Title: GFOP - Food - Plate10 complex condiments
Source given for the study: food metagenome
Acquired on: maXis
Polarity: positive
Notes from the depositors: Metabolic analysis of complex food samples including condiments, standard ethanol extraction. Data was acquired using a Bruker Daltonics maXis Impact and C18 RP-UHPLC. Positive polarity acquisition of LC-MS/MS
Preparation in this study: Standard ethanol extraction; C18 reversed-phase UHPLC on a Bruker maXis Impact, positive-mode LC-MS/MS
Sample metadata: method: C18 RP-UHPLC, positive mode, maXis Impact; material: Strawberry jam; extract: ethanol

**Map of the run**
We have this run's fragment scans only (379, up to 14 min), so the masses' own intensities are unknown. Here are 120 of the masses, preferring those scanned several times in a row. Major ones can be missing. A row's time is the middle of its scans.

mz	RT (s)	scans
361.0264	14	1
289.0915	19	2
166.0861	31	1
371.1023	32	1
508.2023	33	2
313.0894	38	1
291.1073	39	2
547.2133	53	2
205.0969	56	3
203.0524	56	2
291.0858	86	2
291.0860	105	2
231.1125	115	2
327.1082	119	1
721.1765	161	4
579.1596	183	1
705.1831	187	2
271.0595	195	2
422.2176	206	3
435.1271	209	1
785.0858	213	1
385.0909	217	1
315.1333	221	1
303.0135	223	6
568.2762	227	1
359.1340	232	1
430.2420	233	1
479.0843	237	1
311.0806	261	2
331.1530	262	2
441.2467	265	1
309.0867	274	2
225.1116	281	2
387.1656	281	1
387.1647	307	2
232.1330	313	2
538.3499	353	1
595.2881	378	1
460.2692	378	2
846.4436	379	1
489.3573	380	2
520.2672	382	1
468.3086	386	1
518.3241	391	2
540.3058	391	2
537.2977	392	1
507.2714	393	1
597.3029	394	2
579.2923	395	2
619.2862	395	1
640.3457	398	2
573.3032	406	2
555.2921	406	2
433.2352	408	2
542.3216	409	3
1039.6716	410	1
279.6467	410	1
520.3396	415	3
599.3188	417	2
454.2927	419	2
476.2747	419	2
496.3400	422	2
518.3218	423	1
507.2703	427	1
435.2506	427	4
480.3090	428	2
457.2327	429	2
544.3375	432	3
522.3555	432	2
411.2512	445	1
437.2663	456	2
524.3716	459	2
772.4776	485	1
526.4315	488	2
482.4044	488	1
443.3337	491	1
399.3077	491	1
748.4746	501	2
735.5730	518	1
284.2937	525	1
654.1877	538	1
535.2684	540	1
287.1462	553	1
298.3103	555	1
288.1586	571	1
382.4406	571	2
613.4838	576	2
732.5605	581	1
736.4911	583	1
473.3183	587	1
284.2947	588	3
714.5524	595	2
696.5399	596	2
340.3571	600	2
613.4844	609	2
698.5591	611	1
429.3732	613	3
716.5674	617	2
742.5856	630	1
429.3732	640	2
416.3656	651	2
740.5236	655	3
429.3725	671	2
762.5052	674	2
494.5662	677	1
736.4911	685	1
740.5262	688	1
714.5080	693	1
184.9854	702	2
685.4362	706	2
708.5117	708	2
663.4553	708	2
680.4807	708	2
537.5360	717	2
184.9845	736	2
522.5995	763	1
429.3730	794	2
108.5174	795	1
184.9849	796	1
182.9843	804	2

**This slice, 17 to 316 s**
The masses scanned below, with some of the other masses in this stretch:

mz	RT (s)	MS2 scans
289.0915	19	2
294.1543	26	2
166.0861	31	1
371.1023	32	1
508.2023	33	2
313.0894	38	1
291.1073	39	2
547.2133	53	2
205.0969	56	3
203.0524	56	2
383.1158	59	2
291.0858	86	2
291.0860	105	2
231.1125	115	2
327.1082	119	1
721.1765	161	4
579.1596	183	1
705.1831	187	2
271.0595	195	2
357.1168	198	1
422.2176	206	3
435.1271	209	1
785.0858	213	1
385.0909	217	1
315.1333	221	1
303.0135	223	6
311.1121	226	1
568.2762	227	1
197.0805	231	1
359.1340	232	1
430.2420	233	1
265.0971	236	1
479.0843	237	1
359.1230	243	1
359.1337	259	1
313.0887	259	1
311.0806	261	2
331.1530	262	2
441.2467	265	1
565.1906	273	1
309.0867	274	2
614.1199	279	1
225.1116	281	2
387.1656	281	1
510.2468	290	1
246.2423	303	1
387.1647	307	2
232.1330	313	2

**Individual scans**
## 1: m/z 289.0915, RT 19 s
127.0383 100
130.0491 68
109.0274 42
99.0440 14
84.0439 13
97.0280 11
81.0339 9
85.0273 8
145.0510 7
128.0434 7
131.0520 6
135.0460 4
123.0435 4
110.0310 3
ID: Ion formula C12H17O8+; adduct and structure open. (p = 1.00).
Annotated peaks: 81.0339: C5H5O+ | 85.0273: C4H5O2+ | 97.0280: C5H5O2+ | 99.0440: C5H7O2+ | 109.0274: C6H5O2+ | 127.0383: C6H7O3+

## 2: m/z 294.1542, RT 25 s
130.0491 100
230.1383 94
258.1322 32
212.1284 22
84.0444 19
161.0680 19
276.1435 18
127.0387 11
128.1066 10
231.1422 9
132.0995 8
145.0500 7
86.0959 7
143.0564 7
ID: C12H24NO7+; most likely C12H23NO7 as [M+H]+. No structure assigned. (p = 0.99).
Structure candidates for C12H23NO7 [M+H]+, most likely first: CC(C)CC(NC(C=O)C(O)C(O)C(O)CO)C(=O)O: 0.09 | CCC(C)C(NC(C=O)C(O)C(O)C(O)CO)C(=O)O (in silico): 0.04 | not listed: 0.87
Annotated peaks: 84.0444: C4H6NO+ | 86.0959: C5H12N+ | 127.0387: C6H7O3+ | 128.1066: C7H14NO+ | 130.0491: C5H8NO3+ | 145.0500: C6H9O4+ | 212.1284: C11H18NO3+ | 230.1383: C11H20NO4+ | 258.1322: C12H20NO5+ | 276.1435: C12H22NO6+

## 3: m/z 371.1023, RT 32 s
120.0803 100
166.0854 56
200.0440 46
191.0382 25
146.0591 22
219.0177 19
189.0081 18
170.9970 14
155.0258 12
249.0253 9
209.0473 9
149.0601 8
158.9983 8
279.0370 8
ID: Precursor loses C6H12O6 to 191.0382. Fragments with one fitting formula: 120.0803 C8H10N+.

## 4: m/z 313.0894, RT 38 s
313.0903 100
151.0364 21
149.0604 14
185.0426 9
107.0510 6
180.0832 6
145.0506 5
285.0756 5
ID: Precursor loses C6H10O5 to 151.0364. Fragments with one fitting formula: 145.0506 C7H5N4+.

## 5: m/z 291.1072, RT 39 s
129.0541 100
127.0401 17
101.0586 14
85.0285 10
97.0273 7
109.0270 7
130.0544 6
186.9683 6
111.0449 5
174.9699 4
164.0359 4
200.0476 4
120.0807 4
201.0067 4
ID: Tentative composition C12H19O8+. This ion alone may not settle the call. (p = 0.73).
Annotated peaks: 85.0285: C4H5O2+ | 97.0273: C5H5O2+ | 101.0586: C5H9O2+ | 129.0541: C6H9O3+

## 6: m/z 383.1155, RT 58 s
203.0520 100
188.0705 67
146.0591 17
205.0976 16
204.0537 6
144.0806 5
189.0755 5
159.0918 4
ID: Tentative composition C12H24NaO12+. This ion alone may not settle the call. Some main peaks are unassigned, so the spectrum may be mixed.

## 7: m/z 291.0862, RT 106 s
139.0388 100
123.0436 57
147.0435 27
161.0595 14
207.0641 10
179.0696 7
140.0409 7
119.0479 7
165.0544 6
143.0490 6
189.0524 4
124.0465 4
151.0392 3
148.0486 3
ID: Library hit: epicatechin; C15H14O6; [M+H]+; Oc1cc(O)c2c(c1)OC(c1ccc(O)c(O)c1)C(O)C2. (Phenylpropanoids and polyketides > Flavonoids).
Annotated peaks: 119.0479: C8H7O+ | 123.0436: C7H7O2+ | 139.0388: C7H7O3+ | 143.0490: C10H7O+ | 147.0435: C9H7O2+ | 151.0392: C8H7O3+ | 161.0595: C10H9O2+ | 165.0544: C9H9O3+ | 179.0696: C10H11O3+ | 207.0641: C11H11O4+

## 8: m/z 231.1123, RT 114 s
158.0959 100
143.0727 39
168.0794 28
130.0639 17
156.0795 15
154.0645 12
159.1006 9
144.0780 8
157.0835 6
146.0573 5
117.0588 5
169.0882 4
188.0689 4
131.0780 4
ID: Putatively Tetrahydroharman-3-carboxylic acid (C13H14N2O2, [M+H]+): c12ccccc1[nH]c1c2CC(C(=O)O)NC1C. Class: Alkaloids and derivatives > Harmala alkaloids.
Annotated peaks: 130.0639: C9H8N+ indolylmethyl (quinolinium) | 143.0727: C10H9N+• | 154.0645: C11H8N+ | 156.0795: C11H10N+ | 158.0959: C11H12N+ | 168.0794: C12H10N+

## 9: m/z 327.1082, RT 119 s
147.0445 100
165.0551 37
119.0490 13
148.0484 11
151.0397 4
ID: Precursor loses C6H10O5 to 165.0551, C6H12O6 to 147.0445.

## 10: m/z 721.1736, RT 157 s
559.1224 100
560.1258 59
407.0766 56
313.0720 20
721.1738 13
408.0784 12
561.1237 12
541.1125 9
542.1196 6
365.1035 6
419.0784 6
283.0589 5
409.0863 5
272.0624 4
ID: Tentatively Catechin(4alpha->8)pelargonidin 3-O-beta-glucopyranoside, OCC1OC(Oc2cc3c(O)cc(O)c(C4c5c(O)cc(O)cc5OC(c5ccc(O)c(O)c5)C4O)c3[o+]c2-c2ccc(O)cc2)C(O)C(O)C1O or a related isomer (C36H33O16, [M]+). (p = 0.51).
Structure candidates for C36H33O16 [M]+, most likely first: Catechin(4alpha->8)pelargonidin 3-O-beta-glucopyranoside, OCC1OC(Oc2cc3c(O)cc(O)c(C4c5c(O)cc(O)cc5OC(c5ccc(O)c(O)c5)C4O)c3[o+]c2-c2ccc(O)cc2)C(O)C(O)C1O: 0.33 | OCC1OC(Oc2c(-c3ccc(O)cc3)[o+]c3cc(O)cc(O)c3c2-c2c(O)cc(O)c3c2OC(c2ccc(O)c(O)c2)C(O)C3)C(O)C(O)C1O: 0.09 | OCC1OC(Oc2cc3c(O)cc(O)c(C4c5c(O)cc(O)cc5OC(c5ccc(O)cc5)C4O)c3[o+]c2-c2ccc(O)c(O)c2)C(O)C(O)C1O: 0.09 | not listed: 0.49
Annotated peaks: 283.0589: C16H11O5+ | 407.0766: C22H15O8+ | 541.1125: C30H21O10+ | 559.1224: C30H23O11+ | 561.1237: C26H25O14+ | 721.1738: C36H33O16+ (precursor)

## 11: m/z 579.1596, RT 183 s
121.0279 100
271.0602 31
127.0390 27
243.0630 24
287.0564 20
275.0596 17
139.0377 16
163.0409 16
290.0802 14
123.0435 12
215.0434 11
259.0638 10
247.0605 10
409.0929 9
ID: Fragments with one fitting formula: 127.0390 C6H7O3+, 123.0435 C7H7O2+.

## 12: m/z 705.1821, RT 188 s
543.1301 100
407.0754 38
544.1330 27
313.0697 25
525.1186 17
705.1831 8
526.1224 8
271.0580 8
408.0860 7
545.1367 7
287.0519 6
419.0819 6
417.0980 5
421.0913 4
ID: Ion formula C36H33O15+; adduct and structure open.

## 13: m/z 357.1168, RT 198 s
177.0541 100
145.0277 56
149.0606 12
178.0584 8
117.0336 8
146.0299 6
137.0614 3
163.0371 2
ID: C16H21O9+; most likely C16H20O9 as [M+H]+. No structure assigned. (p = 0.99). Class: Cinnamic acids and derivatives.
Structure candidates for C16H20O9 [M+H]+, most likely first: Feruloyl Hexoside, COc1cc(C=CC(=O)OC2OC(CO)C(O)C(O)C2O)ccc1O: 0.20 | HY-N2723, COc1cc(C=CC(=O)OCC2OC(O)C(O)C(O)C2O)ccc1O: 0.08 | not listed: 0.72
Annotated peaks: 117.0336: C8H5O+ | 145.0277: C9H5O2+ | 177.0541: C10H9O3+

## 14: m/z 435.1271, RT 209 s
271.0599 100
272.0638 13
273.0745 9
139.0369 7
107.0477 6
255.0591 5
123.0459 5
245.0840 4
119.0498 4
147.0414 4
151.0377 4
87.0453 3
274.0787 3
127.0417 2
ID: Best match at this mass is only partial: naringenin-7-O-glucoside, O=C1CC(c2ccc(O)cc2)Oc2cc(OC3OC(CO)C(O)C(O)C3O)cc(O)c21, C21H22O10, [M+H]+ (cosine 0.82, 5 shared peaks).

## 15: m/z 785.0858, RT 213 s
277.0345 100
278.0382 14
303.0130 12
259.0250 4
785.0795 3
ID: C34H25O22+; most likely C34H24O22 as [M+H]+. No structure assigned. (p = 0.98). Class: Tannins.
Annotated peaks: 277.0345: C13H9O7+ | 785.0795: C34H25O22+ (precursor)

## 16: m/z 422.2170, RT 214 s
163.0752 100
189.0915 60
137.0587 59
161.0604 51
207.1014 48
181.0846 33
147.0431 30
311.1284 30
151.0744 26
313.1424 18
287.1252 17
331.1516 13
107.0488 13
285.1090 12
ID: C22H32NO7+; most likely C22H28O7 as [M+NH4]+. No structure assigned. (p = 0.98).
Annotated peaks: 107.0488: C7H7O+ | 137.0587: C8H9O2+ | 147.0431: C9H7O2+ | 151.0744: C9H11O2+ | 163.0752: C10H11O2+ | 181.0846: C10H13O3+ | 207.1014: C12H15O3+ | 313.1424: C19H21O4+ | 331.1516: C19H23O5+

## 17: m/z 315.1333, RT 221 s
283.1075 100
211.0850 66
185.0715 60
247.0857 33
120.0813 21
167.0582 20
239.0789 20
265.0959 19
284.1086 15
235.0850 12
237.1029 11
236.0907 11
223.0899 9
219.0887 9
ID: C17H19N2O4+; most likely C17H18N2O4 as [M+H]+. No structure assigned. (p = 0.99). Class: Harmala alkaloids.
Structure candidates for C17H18N2O4 [M+H]+, most likely first: COC(CC(=O)c1nccc2c1[nH]c1ccccc12)C(O)CO (in silico): 0.13 | not listed: 0.87
Annotated peaks: 120.0813: C8H10N+ | 211.0850: C13H11N2O+ | 235.0850: C15H11N2O+ | 236.0907: C12H14NO4+ | 247.0857: C16H11N2O+ | 265.0959: C16H13N2O2+ | 283.1075: C16H15N2O3+

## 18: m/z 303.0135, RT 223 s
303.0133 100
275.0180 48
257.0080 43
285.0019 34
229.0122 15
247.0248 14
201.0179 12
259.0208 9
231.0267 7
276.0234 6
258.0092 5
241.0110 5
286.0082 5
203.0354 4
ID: C14H6O8, seen as [M+H]+. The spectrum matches Ellagic acid, O=c1oc2c(O)c(O)cc3c(=O)oc4c(O)c(O)cc1c4c23 (MSI level 2). Compound class: Tannins.
Annotated peaks: 275.0180: C13H7O7+ | 303.0133: C14H7O8+ (precursor)

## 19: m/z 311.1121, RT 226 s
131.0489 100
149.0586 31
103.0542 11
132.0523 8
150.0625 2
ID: C15H19O7+; most likely C15H18O7 as [M+H]+. No structure assigned. (p = 0.98).
Structure candidates for C15H18O7 [M+H]+, most likely first: 1-O-trans-cinnamoyl-beta-D-glucopyranose, O=C(C=Cc1ccccc1)OC1OC(CO)C(O)C(O)C1O: 0.27 | t-Cinnamoyl glucose, O=C(C=Cc1ccccc1)OCC1OC(O)C(O)C(O)C1O: 0.05 | not listed: 0.68
Annotated peaks: 103.0542: C8H7+ | 131.0489: C9H7O+ | 149.0586: C9H9O2+

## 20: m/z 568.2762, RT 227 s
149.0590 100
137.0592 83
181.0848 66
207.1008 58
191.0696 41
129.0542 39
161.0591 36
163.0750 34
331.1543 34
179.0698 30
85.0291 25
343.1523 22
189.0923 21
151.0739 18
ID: C28H42NO11+; most likely C28H38O11 as [M+NH4]+. No structure assigned. (p = 0.96).
Annotated peaks: 85.0291: C4H5O2+ | 129.0542: C6H9O3+ | 137.0592: C8H9O2+ | 149.0590: C9H9O2+ | 151.0739: C9H11O2+ | 161.0591: C10H9O2+ | 163.0750: C10H11O2+ | 179.0698: C10H11O3+ | 181.0848: C10H13O3+ | 191.0696: C11H11O3+ | 207.1008: C12H15O3+ | 331.1543: C19H23O5+ | 343.1523: C20H23O5+

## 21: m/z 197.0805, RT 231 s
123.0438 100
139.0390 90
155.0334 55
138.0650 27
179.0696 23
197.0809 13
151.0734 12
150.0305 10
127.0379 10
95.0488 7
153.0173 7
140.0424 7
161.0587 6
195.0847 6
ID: Ion formula C10H13O4+; adduct and structure open. (p = 1.00). Class: Organooxygen compounds.
Annotated peaks: 95.0488: C6H7O+ | 123.0438: C7H7O2+ | 127.0379: C6H7O3+ | 139.0390: C7H7O3+ | 150.0305: C8H6O3+• | 153.0173: C7H5O4+ | 155.0334: C7H7O4+ | 161.0587: C10H9O2+ | 179.0696: C10H11O3+ | 197.0809: C10H13O4+ (precursor)

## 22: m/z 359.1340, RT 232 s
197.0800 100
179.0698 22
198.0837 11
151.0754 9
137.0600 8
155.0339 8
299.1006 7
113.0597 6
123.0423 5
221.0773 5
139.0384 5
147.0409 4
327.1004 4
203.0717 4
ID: C16H23O9+; most likely C16H22O9 as [M+H]+. No structure assigned. (p = 0.96). Class: Organooxygen compounds.
Annotated peaks: 113.0597: C6H9O2+ | 137.0600: C8H9O2+ | 139.0384: C7H7O3+ | 151.0754: C9H11O2+ | 155.0339: C7H7O4+ | 179.0698: C10H11O3+ | 197.0800: C10H13O4+

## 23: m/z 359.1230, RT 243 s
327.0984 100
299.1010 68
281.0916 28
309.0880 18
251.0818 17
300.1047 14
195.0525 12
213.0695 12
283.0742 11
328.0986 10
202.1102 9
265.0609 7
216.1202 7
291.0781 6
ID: Precursor loses C2H4O2 to 299.1010.

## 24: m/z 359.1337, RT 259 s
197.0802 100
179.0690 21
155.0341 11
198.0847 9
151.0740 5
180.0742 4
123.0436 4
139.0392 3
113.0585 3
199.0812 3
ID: C16H23O9+; most likely C16H22O9 as [M+H]+. No structure assigned. (p = 0.99). Class: Organooxygen compounds.
Annotated peaks: 151.0740: C9H11O2+ | 155.0341: C7H7O4+ | 179.0690: C10H11O3+ | 197.0802: C10H13O4+

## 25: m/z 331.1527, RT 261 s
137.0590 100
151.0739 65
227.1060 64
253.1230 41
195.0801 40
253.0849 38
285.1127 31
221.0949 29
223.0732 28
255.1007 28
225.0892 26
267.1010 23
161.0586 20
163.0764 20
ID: C19H23O5+; most likely C19H22O5 as [M+H]+. No structure assigned. (p = 0.98).
Annotated peaks: 137.0590: C8H9O2+ | 161.0586: C10H9O2+ | 195.0801: C14H11O+ | 221.0949: C16H13O+ | 227.1060: C15H15O2+ | 253.0849: C16H13O3+ | 255.1007: C16H15O3+ | 267.1010: C17H15O3+

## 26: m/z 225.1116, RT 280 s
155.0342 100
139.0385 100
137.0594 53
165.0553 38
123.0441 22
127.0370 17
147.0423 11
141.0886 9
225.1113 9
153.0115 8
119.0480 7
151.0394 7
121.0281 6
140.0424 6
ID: Fragments with one fitting formula: 139.0385 C7H7O3+, 123.0441 C7H7O2+.

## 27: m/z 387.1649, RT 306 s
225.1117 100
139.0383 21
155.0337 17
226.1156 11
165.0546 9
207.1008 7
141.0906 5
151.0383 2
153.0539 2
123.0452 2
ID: C18H27O9+; most likely C18H26O9 as [M+H]+. No structure assigned. (p = 0.98). Class: Organooxygen compounds.
Annotated peaks: 139.0383: C7H7O3+ | 141.0906: C8H13O2+ | 155.0337: C7H7O4+ | 165.0546: C9H9O3+ | 207.1008: C12H15O3+ | 225.1117: C12H17O4+

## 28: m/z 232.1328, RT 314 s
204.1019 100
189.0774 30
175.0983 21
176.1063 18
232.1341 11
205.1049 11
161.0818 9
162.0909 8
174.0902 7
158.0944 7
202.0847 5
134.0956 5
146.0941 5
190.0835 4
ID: C14H18NO2+; most likely C14H17NO2 as [M+H]+. No structure assigned. (p = 0.71).
Structure candidates for C14H17NO2 [M+H]+, most likely first: 6-ethoxy-2,2,4-trimethylquinolin-8-one, CCOC1=CC(=O)C2=NC(C)(C)C=C(C)C2=C1: 0.17 | not listed: 0.83
Annotated peaks: 134.0956: C9H12N+ | 162.0909: C10H12NO+ | 174.0902: C11H12NO+ | 175.0983: C11H13NO+• | 176.1063: C11H14NO+ | 189.0774: C11H11NO2+• | 202.0847: C12H12NO2+ | 204.1019: C12H14NO2+ | 232.1341: C14H18NO2+ (precursor)

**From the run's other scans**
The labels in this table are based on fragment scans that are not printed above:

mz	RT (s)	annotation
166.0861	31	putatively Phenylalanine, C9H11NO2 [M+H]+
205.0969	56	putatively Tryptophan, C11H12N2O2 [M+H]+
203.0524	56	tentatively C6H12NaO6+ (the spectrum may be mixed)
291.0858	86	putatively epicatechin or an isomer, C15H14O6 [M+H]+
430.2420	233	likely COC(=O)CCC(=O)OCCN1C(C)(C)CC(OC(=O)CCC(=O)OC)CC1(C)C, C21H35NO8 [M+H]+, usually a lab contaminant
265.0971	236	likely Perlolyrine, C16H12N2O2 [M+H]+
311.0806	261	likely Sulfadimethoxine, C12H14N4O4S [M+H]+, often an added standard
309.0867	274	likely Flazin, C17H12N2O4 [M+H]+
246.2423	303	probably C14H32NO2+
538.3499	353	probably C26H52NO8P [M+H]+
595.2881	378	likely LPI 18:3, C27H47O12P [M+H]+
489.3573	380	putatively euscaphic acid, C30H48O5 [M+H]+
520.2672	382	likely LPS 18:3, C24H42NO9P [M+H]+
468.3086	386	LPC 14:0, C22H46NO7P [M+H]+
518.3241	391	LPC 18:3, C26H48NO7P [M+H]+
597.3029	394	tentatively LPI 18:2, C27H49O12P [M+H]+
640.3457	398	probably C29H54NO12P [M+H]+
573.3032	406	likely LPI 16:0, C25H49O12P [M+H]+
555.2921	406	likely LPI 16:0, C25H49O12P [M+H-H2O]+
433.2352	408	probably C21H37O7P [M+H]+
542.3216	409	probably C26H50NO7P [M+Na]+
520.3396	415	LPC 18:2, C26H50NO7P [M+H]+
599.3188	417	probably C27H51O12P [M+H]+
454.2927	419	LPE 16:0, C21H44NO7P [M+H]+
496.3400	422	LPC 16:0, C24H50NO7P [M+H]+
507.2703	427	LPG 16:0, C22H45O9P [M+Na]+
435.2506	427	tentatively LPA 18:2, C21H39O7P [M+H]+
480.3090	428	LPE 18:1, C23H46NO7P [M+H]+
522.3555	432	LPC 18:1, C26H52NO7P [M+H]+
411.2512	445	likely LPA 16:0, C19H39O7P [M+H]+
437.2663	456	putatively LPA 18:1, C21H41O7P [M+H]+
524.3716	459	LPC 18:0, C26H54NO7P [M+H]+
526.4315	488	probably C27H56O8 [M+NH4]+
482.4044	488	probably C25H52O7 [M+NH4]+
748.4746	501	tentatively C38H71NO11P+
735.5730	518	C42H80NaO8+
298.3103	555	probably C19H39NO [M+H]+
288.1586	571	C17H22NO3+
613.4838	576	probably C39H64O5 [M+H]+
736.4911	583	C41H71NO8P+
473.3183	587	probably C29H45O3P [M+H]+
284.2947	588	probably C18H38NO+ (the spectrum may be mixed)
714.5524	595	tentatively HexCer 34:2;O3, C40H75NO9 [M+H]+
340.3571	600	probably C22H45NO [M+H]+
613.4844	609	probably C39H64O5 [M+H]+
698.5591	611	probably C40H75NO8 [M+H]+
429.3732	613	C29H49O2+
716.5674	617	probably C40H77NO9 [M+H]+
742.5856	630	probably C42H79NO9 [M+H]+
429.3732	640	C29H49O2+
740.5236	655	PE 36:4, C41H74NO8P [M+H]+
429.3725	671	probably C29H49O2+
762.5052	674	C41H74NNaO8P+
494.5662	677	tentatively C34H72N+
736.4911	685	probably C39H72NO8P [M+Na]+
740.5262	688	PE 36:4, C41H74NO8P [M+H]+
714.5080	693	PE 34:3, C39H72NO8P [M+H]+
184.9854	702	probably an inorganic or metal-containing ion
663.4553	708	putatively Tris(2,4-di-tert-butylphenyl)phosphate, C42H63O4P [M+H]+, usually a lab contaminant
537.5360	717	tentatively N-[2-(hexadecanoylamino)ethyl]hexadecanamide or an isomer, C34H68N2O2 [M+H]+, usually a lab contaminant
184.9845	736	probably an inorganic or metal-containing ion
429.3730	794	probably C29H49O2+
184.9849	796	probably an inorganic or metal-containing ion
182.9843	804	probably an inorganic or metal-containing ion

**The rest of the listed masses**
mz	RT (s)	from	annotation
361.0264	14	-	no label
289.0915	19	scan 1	C12H17O8+
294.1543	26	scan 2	probably C12H23NO7 [M+H]+
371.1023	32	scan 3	no label
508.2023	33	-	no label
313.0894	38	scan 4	no label
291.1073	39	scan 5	tentatively C12H19O8+
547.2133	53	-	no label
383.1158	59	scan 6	tentatively C12H24NaO12+ (the spectrum may be mixed)
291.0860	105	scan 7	putatively epicatechin, C15H14O6 [M+H]+
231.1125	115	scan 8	putatively Tetrahydroharman-3-carboxylic acid, C13H14N2O2 [M+H]+
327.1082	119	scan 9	no label
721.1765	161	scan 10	tentatively Catechin(4alpha->8)pelargonidin 3-O-beta-glucopyranoside or an isomer, C36H33O16 [M]+
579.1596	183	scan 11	no label
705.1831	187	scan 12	probably C36H33O15+
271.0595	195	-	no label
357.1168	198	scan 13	probably C16H20O9 [M+H]+
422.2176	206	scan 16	probably C22H28O7 [M+NH4]+
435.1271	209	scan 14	no label
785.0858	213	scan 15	probably C34H24O22 [M+H]+
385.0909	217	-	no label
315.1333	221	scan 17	probably C17H18N2O4 [M+H]+
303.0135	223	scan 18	putatively Ellagic acid, C14H6O8 [M+H]+
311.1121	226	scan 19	probably C15H18O7 [M+H]+
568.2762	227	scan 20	probably C28H38O11 [M+NH4]+
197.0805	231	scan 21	C10H13O4+
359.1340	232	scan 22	probably C16H22O9 [M+H]+
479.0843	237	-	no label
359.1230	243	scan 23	no label
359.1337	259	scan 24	probably C16H22O9 [M+H]+
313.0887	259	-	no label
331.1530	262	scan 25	probably C19H22O5 [M+H]+
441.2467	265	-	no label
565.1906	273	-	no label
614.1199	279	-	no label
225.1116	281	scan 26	no label
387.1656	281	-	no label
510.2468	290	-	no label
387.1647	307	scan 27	probably C18H26O9 [M+H]+
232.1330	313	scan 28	probably C14H17NO2 [M+H]+
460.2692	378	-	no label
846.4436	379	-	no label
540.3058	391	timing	probably [M+Na]+ of the molecule that gives 518.3241 (LPC 18:3)
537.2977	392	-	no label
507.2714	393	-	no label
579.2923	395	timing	probably [M+H-H2O]+ of the molecule that gives 597.3029 (tentatively LPI 18:2)
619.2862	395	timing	probably [M+Na]+ of the molecule that gives 597.3029 (tentatively LPI 18:2)
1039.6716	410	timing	probably [2M+H]+ of the molecule that gives 520.3396 (LPC 18:2)
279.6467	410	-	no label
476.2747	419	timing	probably [M+Na]+ of the molecule that gives 454.2927 (LPE 16:0)
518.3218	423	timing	probably [M+Na]+ of the molecule that gives 496.3400 (LPC 16:0)
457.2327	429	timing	probably [M+Na]+ of the molecule that gives 435.2506 (tentatively LPA 18:2)
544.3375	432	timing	probably [M+Na]+ of the molecule that gives 522.3555 (LPC 18:1)
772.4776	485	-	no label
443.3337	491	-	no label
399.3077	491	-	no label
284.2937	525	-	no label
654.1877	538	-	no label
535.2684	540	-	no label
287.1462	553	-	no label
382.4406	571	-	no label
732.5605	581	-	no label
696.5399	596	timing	probably [M+H-H2O]+ of the molecule that gives 714.5524 (tentatively HexCer 34:2;O3)
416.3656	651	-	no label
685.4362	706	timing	probably [M+Na]+ of the molecule that gives 663.4553 (putatively Tris(2,4-di-tert-butylphenyl)phosphate), usually a lab contaminant
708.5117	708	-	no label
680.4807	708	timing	probably [M+NH4]+ of the molecule that gives 663.4553 (putatively Tris(2,4-di-tert-butylphenyl)phosphate), usually a lab contaminant
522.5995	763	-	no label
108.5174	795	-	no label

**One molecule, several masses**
- At 391 s, 2 masses probably come from one molecule, LPC 18:3 (C26H48NO7P): 518.3241 [M+H]+ and 540.3058 [M+Na]+.
- At 394 s, 3 masses probably come from one molecule, tentatively LPI 18:2 (C27H49O12P): 597.3029 [M+H]+, 619.2862 [M+Na]+ and 579.2923 [M+H-H2O]+.
- At 415 s, 2 masses probably come from one molecule, LPC 18:2 (C26H50NO7P): 520.3396 [M+H]+ and 1039.6716 [2M+H]+.
- At 419 s, 2 masses probably come from one molecule, LPE 16:0 (C21H44NO7P): 454.2927 [M+H]+ and 476.2747 [M+Na]+.
- At 422 s, 2 masses probably come from one molecule, LPC 16:0 (C24H50NO7P): 496.3400 [M+H]+ and 518.3218 [M+Na]+.
- At 427 s, 2 masses probably come from one molecule, tentatively LPA 18:2 (C21H39O7P): 435.2506 [M+H]+ and 457.2327 [M+Na]+.
- At 432 s, 2 masses probably come from one molecule, LPC 18:1 (C26H52NO7P): 522.3555 [M+H]+ and 544.3375 [M+Na]+.
- At 595 s, 2 masses probably come from one molecule, tentatively HexCer 34:2;O3 (C40H75NO9): 714.5524 [M+H]+ and 696.5399 [M+H-H2O]+.
- At 708 s, 3 masses probably come from one molecule, putatively Tris(2,4-di-tert-butylphenyl)phosphate (C42H63O4P), usually a lab contaminant: 663.4553 [M+H]+, 685.4362 [M+Na]+ and 680.4807 [M+NH4]+.